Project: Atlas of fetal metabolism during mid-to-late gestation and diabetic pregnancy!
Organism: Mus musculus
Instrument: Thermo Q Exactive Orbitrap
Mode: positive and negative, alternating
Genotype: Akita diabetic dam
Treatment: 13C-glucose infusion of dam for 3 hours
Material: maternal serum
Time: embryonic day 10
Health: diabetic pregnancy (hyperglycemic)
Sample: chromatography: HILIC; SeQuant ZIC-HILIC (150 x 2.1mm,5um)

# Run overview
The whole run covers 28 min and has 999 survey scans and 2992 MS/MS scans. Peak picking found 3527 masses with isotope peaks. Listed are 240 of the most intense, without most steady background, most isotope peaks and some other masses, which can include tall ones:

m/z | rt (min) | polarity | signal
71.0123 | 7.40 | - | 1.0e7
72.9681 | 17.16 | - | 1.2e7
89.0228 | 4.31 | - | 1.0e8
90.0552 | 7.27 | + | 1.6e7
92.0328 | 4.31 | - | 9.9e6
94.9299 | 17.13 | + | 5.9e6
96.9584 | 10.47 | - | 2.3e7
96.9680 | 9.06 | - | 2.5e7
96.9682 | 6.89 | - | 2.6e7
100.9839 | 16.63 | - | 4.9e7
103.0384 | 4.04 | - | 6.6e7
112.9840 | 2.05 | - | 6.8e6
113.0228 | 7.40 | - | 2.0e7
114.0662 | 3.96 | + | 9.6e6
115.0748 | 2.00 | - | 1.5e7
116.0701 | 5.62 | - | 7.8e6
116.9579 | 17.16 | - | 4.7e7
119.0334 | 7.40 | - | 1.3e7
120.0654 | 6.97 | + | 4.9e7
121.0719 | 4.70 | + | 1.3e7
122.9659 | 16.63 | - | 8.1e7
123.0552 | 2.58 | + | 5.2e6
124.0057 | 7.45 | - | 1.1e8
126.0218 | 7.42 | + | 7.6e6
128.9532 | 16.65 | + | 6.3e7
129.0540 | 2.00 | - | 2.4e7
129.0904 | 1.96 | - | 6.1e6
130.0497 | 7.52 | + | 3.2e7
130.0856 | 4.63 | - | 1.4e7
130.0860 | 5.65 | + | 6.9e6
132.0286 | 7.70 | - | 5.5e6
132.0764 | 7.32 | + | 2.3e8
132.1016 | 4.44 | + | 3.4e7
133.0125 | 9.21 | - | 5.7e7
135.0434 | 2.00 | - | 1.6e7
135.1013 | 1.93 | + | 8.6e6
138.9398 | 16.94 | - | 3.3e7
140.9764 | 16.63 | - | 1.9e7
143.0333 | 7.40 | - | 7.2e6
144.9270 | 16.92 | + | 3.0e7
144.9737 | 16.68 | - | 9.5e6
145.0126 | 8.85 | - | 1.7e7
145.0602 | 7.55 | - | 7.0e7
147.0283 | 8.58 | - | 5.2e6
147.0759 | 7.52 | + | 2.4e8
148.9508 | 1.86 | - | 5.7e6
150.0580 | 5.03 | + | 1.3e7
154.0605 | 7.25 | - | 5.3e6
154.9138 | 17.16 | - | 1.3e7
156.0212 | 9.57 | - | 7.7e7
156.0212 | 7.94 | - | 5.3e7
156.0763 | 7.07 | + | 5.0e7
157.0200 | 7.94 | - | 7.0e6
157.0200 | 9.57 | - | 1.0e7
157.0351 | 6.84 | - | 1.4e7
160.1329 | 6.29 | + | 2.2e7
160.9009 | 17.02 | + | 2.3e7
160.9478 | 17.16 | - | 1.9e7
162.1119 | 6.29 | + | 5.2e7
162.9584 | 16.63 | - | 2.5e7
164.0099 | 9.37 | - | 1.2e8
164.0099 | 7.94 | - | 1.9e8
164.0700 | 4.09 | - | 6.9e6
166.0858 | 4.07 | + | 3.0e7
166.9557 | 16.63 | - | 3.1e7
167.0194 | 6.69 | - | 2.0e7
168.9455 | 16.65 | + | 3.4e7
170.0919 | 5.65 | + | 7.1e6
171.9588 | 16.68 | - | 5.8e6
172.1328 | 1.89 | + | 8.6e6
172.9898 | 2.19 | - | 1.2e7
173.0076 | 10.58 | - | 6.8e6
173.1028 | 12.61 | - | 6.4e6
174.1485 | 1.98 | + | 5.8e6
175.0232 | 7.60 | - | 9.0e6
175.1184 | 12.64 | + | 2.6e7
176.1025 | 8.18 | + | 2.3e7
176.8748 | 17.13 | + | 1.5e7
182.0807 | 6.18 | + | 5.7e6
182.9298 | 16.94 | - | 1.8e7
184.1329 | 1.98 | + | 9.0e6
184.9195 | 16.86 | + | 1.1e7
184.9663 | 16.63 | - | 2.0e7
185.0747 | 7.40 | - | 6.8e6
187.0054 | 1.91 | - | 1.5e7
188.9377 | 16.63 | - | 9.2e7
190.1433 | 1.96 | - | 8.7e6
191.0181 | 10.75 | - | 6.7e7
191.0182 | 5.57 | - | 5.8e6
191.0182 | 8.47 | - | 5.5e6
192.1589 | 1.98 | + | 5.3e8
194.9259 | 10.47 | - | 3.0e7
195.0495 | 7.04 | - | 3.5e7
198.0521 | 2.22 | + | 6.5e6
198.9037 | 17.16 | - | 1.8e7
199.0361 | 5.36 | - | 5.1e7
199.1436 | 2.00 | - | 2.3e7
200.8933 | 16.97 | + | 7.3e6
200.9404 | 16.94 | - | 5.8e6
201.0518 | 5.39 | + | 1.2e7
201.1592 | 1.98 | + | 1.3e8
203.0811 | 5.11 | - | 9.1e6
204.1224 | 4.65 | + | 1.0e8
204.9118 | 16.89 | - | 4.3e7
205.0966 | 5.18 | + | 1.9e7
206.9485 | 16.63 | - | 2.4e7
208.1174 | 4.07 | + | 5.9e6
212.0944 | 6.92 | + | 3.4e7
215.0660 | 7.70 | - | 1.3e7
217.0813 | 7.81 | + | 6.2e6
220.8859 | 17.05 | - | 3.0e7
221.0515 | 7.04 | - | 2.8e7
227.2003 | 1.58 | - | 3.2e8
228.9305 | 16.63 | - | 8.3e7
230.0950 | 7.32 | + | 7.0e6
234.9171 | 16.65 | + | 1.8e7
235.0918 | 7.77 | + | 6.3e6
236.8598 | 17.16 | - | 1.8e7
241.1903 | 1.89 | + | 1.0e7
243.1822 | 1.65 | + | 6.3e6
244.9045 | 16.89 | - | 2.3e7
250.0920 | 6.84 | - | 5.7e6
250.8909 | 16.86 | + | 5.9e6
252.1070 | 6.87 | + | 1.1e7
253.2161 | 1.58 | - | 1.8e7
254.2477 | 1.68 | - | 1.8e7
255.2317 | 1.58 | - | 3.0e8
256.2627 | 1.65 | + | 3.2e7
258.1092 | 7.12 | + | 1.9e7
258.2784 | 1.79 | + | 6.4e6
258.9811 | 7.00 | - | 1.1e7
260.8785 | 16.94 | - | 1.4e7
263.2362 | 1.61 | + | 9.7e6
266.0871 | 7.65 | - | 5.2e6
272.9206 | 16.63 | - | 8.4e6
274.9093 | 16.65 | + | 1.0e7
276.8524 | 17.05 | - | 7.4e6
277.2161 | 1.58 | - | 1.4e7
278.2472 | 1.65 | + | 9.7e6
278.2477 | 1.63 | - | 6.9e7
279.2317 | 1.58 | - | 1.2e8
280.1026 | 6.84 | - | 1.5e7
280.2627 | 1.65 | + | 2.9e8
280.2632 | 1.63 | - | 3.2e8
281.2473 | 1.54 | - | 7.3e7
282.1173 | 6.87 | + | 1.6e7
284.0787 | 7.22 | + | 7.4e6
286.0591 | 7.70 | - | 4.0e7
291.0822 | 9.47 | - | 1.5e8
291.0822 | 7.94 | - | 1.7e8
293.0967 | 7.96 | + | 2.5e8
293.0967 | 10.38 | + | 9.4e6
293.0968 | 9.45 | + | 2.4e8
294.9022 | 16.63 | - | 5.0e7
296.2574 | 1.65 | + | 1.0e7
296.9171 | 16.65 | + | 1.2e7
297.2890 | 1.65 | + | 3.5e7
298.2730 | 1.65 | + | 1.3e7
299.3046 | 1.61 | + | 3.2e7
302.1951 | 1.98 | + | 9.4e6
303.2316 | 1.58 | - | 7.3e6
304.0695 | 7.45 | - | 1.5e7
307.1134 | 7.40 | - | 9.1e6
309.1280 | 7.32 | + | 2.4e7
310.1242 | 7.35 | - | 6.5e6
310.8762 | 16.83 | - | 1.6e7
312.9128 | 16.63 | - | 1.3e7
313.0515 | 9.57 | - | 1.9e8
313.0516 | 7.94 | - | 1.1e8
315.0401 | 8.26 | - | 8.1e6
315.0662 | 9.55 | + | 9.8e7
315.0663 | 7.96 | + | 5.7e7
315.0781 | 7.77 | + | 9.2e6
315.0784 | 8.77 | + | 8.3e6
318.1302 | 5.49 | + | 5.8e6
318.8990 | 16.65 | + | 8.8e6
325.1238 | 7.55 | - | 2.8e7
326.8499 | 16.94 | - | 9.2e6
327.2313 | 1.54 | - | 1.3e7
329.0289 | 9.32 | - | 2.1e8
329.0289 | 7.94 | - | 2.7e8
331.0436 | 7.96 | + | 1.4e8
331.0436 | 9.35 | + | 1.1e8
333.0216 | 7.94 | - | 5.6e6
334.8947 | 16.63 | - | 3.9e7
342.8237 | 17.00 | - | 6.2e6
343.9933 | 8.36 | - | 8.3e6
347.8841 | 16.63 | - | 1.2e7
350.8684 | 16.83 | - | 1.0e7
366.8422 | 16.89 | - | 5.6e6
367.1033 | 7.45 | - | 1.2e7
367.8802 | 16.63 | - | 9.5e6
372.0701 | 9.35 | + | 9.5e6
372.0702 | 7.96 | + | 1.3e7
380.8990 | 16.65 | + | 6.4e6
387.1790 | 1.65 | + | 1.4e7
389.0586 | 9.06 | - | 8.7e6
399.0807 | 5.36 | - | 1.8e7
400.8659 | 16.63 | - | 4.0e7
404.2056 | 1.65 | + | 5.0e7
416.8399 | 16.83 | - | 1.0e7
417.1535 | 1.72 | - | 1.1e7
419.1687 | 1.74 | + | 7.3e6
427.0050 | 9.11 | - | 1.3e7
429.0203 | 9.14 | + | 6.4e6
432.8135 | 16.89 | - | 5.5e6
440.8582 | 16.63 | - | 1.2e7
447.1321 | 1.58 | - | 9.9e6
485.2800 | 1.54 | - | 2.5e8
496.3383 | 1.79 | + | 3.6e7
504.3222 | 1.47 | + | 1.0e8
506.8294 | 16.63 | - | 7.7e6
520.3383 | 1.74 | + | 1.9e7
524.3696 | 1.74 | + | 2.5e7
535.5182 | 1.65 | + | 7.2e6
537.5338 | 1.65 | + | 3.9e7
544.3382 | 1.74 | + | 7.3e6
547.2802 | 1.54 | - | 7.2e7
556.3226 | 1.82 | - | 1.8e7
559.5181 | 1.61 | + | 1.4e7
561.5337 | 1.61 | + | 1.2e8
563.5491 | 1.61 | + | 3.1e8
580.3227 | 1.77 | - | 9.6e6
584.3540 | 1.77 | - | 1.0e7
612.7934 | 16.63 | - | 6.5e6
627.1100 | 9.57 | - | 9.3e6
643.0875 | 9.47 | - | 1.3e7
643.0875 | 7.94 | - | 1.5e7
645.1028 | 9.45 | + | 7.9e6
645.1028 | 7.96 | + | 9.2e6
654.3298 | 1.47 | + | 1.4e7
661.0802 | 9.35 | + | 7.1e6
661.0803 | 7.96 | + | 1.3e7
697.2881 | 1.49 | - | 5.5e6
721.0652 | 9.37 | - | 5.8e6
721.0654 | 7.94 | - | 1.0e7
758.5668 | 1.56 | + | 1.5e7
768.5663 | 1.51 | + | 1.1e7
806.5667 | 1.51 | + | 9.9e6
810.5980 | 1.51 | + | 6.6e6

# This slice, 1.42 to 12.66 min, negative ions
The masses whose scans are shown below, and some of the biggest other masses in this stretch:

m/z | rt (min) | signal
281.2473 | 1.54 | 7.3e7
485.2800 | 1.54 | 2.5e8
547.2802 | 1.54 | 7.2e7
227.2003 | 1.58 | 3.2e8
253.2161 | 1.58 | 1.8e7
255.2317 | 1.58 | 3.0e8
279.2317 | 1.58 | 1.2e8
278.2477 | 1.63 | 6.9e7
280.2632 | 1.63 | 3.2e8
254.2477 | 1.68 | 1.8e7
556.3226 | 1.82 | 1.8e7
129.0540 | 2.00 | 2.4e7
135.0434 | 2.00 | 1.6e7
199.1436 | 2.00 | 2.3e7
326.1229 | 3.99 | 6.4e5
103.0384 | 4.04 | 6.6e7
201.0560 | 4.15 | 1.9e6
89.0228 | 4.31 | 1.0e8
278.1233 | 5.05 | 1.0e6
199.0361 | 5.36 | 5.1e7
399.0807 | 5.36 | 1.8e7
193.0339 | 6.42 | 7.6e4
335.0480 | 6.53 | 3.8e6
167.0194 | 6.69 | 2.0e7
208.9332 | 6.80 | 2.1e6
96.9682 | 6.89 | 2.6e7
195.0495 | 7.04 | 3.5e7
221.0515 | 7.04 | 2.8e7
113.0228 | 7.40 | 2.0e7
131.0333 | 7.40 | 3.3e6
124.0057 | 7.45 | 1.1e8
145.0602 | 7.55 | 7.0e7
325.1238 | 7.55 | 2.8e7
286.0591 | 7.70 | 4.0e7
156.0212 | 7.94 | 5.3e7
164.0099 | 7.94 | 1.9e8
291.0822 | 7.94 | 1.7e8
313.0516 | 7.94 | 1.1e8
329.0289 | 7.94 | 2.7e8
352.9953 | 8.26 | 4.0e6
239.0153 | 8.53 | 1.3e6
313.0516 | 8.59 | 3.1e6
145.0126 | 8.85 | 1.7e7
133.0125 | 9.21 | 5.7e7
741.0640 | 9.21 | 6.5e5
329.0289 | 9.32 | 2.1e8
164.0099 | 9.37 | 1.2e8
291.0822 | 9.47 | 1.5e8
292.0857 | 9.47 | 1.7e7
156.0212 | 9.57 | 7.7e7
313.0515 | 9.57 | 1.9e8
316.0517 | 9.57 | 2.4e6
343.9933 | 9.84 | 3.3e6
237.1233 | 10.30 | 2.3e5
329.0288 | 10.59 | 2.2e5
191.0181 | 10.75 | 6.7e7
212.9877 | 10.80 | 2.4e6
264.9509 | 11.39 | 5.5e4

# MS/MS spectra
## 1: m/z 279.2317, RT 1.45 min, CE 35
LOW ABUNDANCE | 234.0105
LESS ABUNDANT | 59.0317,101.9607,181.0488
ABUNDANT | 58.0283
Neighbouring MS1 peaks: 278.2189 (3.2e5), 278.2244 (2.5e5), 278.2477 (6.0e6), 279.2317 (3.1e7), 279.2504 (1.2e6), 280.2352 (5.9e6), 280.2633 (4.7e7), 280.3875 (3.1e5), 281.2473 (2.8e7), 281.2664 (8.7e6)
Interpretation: Ion formula probably C18H31O2-. Some main peaks are unassigned, so the spectrum may be mixed.

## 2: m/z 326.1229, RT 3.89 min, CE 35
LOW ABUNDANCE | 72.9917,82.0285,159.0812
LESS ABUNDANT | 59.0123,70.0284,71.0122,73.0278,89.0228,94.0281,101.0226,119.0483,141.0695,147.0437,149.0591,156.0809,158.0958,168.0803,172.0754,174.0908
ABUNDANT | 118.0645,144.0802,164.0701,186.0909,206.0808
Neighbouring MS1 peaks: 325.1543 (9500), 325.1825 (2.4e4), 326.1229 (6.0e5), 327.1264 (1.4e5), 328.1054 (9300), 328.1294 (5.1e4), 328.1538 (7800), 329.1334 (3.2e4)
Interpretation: Tentatively O=CC(NC(Cc1ccccc1)C(=O)O)C(O)C(O)C(O)CO (C15H21NO7, [M-H]-). (p = 0.52).
Assigned peaks: 206.0808 = C11H12NO3-; 168.0803 = C9H12O3-•; 156.0809 = C11H10N-
Structure candidates for C15H21NO7 [M-H]-, most likely first: O=CC(NC(Cc1ccccc1)C(=O)O)C(O)C(O)C(O)CO (52%); O=C(O)C(Cc1ccccc1)NC1C(O)OC(CO)C(O)C1O (in silico) (5%); other (43%)

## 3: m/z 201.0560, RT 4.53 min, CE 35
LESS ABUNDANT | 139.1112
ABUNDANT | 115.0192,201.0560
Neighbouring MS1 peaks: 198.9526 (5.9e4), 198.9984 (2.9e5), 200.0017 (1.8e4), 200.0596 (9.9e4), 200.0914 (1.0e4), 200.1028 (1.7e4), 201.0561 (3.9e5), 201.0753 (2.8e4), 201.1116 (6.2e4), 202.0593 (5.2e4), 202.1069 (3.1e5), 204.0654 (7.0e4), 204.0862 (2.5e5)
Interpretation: Tentative formulas, best first: C12H9O3-, score 0.42.

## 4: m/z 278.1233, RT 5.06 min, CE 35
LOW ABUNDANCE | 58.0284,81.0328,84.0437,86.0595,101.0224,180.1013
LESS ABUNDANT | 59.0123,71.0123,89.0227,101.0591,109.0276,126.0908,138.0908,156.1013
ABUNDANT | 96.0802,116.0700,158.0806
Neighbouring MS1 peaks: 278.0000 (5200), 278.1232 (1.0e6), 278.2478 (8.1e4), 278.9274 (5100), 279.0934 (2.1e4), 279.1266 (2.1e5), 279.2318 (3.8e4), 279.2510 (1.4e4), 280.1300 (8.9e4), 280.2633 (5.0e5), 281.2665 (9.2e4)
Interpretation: The ion is C11H20NO7-. This scan alone may not settle the call.

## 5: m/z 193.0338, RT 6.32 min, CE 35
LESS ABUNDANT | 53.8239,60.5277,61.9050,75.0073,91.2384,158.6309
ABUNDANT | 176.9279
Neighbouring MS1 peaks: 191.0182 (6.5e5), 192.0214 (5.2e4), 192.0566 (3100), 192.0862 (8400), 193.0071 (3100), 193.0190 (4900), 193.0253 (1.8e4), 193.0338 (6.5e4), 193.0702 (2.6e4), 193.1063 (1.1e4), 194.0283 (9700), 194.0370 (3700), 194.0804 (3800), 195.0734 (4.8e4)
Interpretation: Ion formula probably C6H9O7-. Some main peaks are unassigned, so the spectrum may be mixed.

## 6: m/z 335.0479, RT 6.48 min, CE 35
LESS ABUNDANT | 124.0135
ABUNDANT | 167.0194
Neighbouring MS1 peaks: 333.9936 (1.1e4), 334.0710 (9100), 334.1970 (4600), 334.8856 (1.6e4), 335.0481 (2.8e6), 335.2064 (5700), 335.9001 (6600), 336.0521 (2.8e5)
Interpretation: The ion is C10H7N8O6-. (p = 0.97)

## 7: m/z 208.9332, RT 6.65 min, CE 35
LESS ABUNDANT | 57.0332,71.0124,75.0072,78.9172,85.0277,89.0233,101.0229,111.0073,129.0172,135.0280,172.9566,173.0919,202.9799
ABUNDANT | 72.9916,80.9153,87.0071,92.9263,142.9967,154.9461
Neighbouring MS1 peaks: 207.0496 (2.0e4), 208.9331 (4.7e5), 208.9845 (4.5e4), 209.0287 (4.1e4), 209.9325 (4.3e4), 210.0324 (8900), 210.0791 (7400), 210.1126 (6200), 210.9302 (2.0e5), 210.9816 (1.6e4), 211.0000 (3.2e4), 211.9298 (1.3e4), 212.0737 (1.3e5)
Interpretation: Precursor loses HCl to 172.9566.

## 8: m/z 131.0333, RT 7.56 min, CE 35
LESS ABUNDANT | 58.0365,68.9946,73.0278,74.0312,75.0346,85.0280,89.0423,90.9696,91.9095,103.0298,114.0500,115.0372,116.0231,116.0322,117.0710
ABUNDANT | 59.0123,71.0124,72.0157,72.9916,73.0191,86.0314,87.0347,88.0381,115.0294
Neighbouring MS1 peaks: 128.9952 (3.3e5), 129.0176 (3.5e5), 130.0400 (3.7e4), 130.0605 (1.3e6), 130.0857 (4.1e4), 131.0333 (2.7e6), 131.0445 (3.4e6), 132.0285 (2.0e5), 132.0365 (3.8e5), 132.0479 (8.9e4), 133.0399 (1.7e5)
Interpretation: Precursor loses C2H4O2 to 71.0124. The spectrum may be mixed.

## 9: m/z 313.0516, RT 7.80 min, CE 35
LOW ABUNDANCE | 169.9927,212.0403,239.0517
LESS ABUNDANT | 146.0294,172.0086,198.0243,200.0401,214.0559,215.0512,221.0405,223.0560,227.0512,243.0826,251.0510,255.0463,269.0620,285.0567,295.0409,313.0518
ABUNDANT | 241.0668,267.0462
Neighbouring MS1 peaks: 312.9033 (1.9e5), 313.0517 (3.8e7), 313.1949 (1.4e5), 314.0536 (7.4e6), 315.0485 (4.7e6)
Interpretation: Precursor ion composition C8H13N2O11-; no structure assigned.
Assigned peaks: 313.0518 = C8H13N2O11- (precursor); 295.0409 = C8H11N2O10-; 285.0567 = C7H13N2O10-; 269.0620 = C7H13N2O9-; 267.0462 = C7H11N2O9-; 255.0463 = C6H11N2O9-; 251.0510 = C7H11N2O8-; 241.0668 = C6H13N2O8-; 227.0512 = C5H11N2O8-; 223.0560 = C6H11N2O7-; 221.0405 = C6H9N2O7-; 215.0512 = C4H11N2O8-; 214.0559 = C5H12NO8-; 200.0401 = C4H10NO8-; 198.0243 = C4H8NO8-; 172.0086 = C2H6NO8-

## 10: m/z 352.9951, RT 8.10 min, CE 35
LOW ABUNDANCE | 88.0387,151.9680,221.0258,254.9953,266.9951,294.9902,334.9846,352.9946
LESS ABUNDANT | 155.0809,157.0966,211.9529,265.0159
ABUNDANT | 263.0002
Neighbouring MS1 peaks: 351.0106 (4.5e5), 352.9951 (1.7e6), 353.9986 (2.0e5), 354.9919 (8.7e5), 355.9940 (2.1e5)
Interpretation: Tentative formulas, best first: C8H10N4O8PS-, score 0.27.

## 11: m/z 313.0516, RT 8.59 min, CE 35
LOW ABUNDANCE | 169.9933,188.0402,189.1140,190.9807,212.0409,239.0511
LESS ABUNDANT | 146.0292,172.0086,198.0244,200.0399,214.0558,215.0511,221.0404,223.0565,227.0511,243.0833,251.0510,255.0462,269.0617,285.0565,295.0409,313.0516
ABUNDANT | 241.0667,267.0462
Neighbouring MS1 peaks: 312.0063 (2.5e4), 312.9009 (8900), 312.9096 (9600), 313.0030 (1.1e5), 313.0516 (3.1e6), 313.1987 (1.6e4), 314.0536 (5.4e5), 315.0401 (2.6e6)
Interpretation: Formula only (level 4): ion C8H13N2O11-; adduct uncertain.
Assigned peaks: 313.0516 = C8H13N2O11- (precursor); 295.0409 = C8H11N2O10-; 285.0565 = C7H13N2O10-; 269.0617 = C7H13N2O9-; 267.0462 = C7H11N2O9-; 255.0462 = C6H11N2O9-; 251.0510 = C7H11N2O8-; 241.0667 = C6H13N2O8-; 239.0511 = C6H11N2O8-; 227.0511 = C5H11N2O8-; 223.0565 = C6H11N2O7-; 221.0404 = C6H9N2O7-; 215.0511 = C4H11N2O8-; 214.0558 = C5H12NO8-; 200.0399 = C4H10NO8-; 198.0244 = C4H8NO8-; 172.0086 = C2H6NO8-

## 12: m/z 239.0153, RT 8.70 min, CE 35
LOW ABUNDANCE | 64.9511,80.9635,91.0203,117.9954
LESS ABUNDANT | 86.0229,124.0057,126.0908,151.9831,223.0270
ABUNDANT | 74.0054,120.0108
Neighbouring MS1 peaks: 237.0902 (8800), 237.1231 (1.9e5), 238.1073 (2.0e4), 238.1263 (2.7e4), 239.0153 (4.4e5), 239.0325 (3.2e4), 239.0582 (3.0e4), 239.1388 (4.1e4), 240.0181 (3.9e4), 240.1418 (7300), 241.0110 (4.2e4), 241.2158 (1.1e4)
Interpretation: The ion is C6H11N2O4S2-. This scan alone may not settle the call. Some main peaks are unassigned, so the spectrum may be mixed.

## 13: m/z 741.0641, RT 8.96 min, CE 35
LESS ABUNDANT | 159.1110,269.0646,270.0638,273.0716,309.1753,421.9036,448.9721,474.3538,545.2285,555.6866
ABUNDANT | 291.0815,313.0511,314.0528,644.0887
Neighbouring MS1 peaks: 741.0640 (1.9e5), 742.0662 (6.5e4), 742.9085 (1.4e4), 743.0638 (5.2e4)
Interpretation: No confident match or formula.

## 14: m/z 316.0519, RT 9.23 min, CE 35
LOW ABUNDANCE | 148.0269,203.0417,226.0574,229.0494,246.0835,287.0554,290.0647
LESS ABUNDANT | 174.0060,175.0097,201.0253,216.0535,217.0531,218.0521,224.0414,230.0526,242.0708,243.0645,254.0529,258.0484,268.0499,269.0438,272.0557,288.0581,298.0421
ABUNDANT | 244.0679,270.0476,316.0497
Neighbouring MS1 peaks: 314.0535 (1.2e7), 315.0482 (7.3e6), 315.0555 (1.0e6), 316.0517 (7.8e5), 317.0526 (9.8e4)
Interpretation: Precursor loses H2O to 298.0421, CO to 288.0581, CH2O2 to 270.0476. Tentative formulas, best first: C11H15N3O4PS-, score 0.10.

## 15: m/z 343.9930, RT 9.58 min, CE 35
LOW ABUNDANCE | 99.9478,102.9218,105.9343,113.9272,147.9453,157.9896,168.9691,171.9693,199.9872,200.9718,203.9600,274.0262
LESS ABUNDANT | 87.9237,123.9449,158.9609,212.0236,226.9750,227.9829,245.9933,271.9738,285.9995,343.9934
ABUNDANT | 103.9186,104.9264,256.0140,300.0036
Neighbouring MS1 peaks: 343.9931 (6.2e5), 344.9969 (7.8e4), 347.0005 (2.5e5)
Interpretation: Reads as inorganic or metal-containing ion. (p = 0.80)

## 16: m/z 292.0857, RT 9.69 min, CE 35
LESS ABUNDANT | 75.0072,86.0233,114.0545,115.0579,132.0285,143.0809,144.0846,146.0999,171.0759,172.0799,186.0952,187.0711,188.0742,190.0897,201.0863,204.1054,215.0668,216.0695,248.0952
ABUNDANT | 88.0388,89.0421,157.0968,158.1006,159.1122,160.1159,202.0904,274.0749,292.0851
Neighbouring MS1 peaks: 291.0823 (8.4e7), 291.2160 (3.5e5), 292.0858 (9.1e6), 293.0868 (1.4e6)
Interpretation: The ion is C10H15N2O8-. The selected precursor is its M+1 isotope peak.

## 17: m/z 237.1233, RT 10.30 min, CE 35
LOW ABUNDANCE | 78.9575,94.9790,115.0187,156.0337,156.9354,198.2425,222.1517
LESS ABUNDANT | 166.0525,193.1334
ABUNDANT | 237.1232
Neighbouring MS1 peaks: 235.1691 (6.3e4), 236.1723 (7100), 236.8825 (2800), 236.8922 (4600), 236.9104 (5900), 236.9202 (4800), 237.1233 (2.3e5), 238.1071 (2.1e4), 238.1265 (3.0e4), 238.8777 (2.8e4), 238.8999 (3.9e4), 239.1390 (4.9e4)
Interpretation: Precursor loses CO2 to 193.1334. Tentative formulas, best first: C12H17N2O3-, score 0.66.

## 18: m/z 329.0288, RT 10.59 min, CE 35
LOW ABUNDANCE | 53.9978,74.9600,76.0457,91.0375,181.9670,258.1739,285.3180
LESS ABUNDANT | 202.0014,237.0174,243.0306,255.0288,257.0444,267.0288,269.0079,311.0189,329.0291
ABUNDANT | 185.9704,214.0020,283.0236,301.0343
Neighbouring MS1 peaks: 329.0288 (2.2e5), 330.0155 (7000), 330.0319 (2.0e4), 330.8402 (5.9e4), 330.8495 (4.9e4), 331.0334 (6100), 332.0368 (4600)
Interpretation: Ion formula probably C16H9O8-. The call may need more than this one scan. (p = 0.68).
Assigned peaks: 329.0291 = C16H9O8- (precursor); 301.0343 = C15H9O7-; 257.0444 = C14H9O5-; 243.0306 = C13H7O5-

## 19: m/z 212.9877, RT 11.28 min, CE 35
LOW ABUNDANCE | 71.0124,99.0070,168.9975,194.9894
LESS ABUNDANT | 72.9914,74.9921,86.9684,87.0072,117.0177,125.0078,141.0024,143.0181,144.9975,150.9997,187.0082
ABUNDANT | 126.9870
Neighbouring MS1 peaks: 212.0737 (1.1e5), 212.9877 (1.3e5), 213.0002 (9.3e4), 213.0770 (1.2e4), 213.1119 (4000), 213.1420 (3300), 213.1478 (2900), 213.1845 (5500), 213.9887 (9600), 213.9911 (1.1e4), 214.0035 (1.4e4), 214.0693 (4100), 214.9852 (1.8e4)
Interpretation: Precursor loses C3H2O3 to 126.9870. Tentative formulas, best first: C5H9O5S2-, score 0.10.

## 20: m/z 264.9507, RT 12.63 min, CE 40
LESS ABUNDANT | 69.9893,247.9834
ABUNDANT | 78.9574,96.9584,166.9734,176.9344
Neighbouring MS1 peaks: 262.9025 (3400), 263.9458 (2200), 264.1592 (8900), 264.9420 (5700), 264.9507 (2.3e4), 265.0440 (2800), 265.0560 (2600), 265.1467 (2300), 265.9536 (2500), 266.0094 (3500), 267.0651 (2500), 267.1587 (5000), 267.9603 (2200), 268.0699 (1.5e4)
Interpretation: The ion is C3H7O10P2-. Some main peaks are unassigned, so the spectrum may be mixed.

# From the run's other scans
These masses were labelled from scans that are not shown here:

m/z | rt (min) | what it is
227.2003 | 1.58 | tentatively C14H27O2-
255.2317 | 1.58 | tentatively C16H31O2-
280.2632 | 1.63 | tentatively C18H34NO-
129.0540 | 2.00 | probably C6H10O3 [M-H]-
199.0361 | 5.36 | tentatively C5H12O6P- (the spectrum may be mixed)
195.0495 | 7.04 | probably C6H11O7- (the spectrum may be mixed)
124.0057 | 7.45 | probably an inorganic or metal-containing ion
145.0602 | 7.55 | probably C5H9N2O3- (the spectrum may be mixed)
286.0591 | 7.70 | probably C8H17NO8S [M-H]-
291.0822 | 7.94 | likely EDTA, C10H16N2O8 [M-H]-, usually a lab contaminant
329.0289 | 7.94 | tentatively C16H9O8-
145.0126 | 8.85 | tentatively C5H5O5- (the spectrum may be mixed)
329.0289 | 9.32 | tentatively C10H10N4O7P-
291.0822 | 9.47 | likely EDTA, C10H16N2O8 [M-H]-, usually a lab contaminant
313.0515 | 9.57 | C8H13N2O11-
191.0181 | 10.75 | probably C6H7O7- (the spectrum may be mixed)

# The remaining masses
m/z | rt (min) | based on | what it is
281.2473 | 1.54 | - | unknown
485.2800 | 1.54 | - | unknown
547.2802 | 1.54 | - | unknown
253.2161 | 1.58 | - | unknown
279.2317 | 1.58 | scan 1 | tentatively C18H31O2- (the spectrum may be mixed)
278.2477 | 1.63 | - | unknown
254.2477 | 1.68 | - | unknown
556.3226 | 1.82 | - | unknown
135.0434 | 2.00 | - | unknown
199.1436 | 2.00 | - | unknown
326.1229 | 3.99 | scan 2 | tentatively O=CC(NC(Cc1ccccc1)C(=O)O)C(O)C(O)C(O)CO, C15H21NO7 [M-H]-
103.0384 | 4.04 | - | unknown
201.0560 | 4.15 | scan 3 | unknown
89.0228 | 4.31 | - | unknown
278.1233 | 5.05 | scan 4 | probably C11H20NO7-
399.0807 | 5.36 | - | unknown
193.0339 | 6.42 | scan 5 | tentatively C6H9O7- (the spectrum may be mixed)
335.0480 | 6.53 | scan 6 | C10H7N8O6-
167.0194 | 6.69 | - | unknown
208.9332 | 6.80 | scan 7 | unknown
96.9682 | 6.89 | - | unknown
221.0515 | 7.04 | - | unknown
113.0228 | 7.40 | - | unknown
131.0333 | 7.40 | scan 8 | unknown
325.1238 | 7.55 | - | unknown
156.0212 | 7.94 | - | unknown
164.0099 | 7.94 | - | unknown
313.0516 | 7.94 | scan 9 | C8H13N2O11-
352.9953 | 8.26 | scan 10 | unknown
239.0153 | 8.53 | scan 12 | probably C6H11N2O4S2- (the spectrum may be mixed)
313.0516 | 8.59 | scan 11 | C8H13N2O11-
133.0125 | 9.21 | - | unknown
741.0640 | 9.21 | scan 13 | unknown
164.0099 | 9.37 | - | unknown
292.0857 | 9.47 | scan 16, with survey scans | probably an isotope peak of 291.0822
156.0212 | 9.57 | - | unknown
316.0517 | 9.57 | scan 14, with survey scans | probably an isotope peak of 313.0515
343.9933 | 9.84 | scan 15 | probably an inorganic or metal-containing ion
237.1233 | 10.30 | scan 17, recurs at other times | unknown (perhaps background, or a peak's tail)
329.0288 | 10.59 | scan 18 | tentatively C16H9O8-
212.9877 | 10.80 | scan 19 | unknown
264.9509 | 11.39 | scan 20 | probably C3H7O10P2- (the spectrum may be mixed)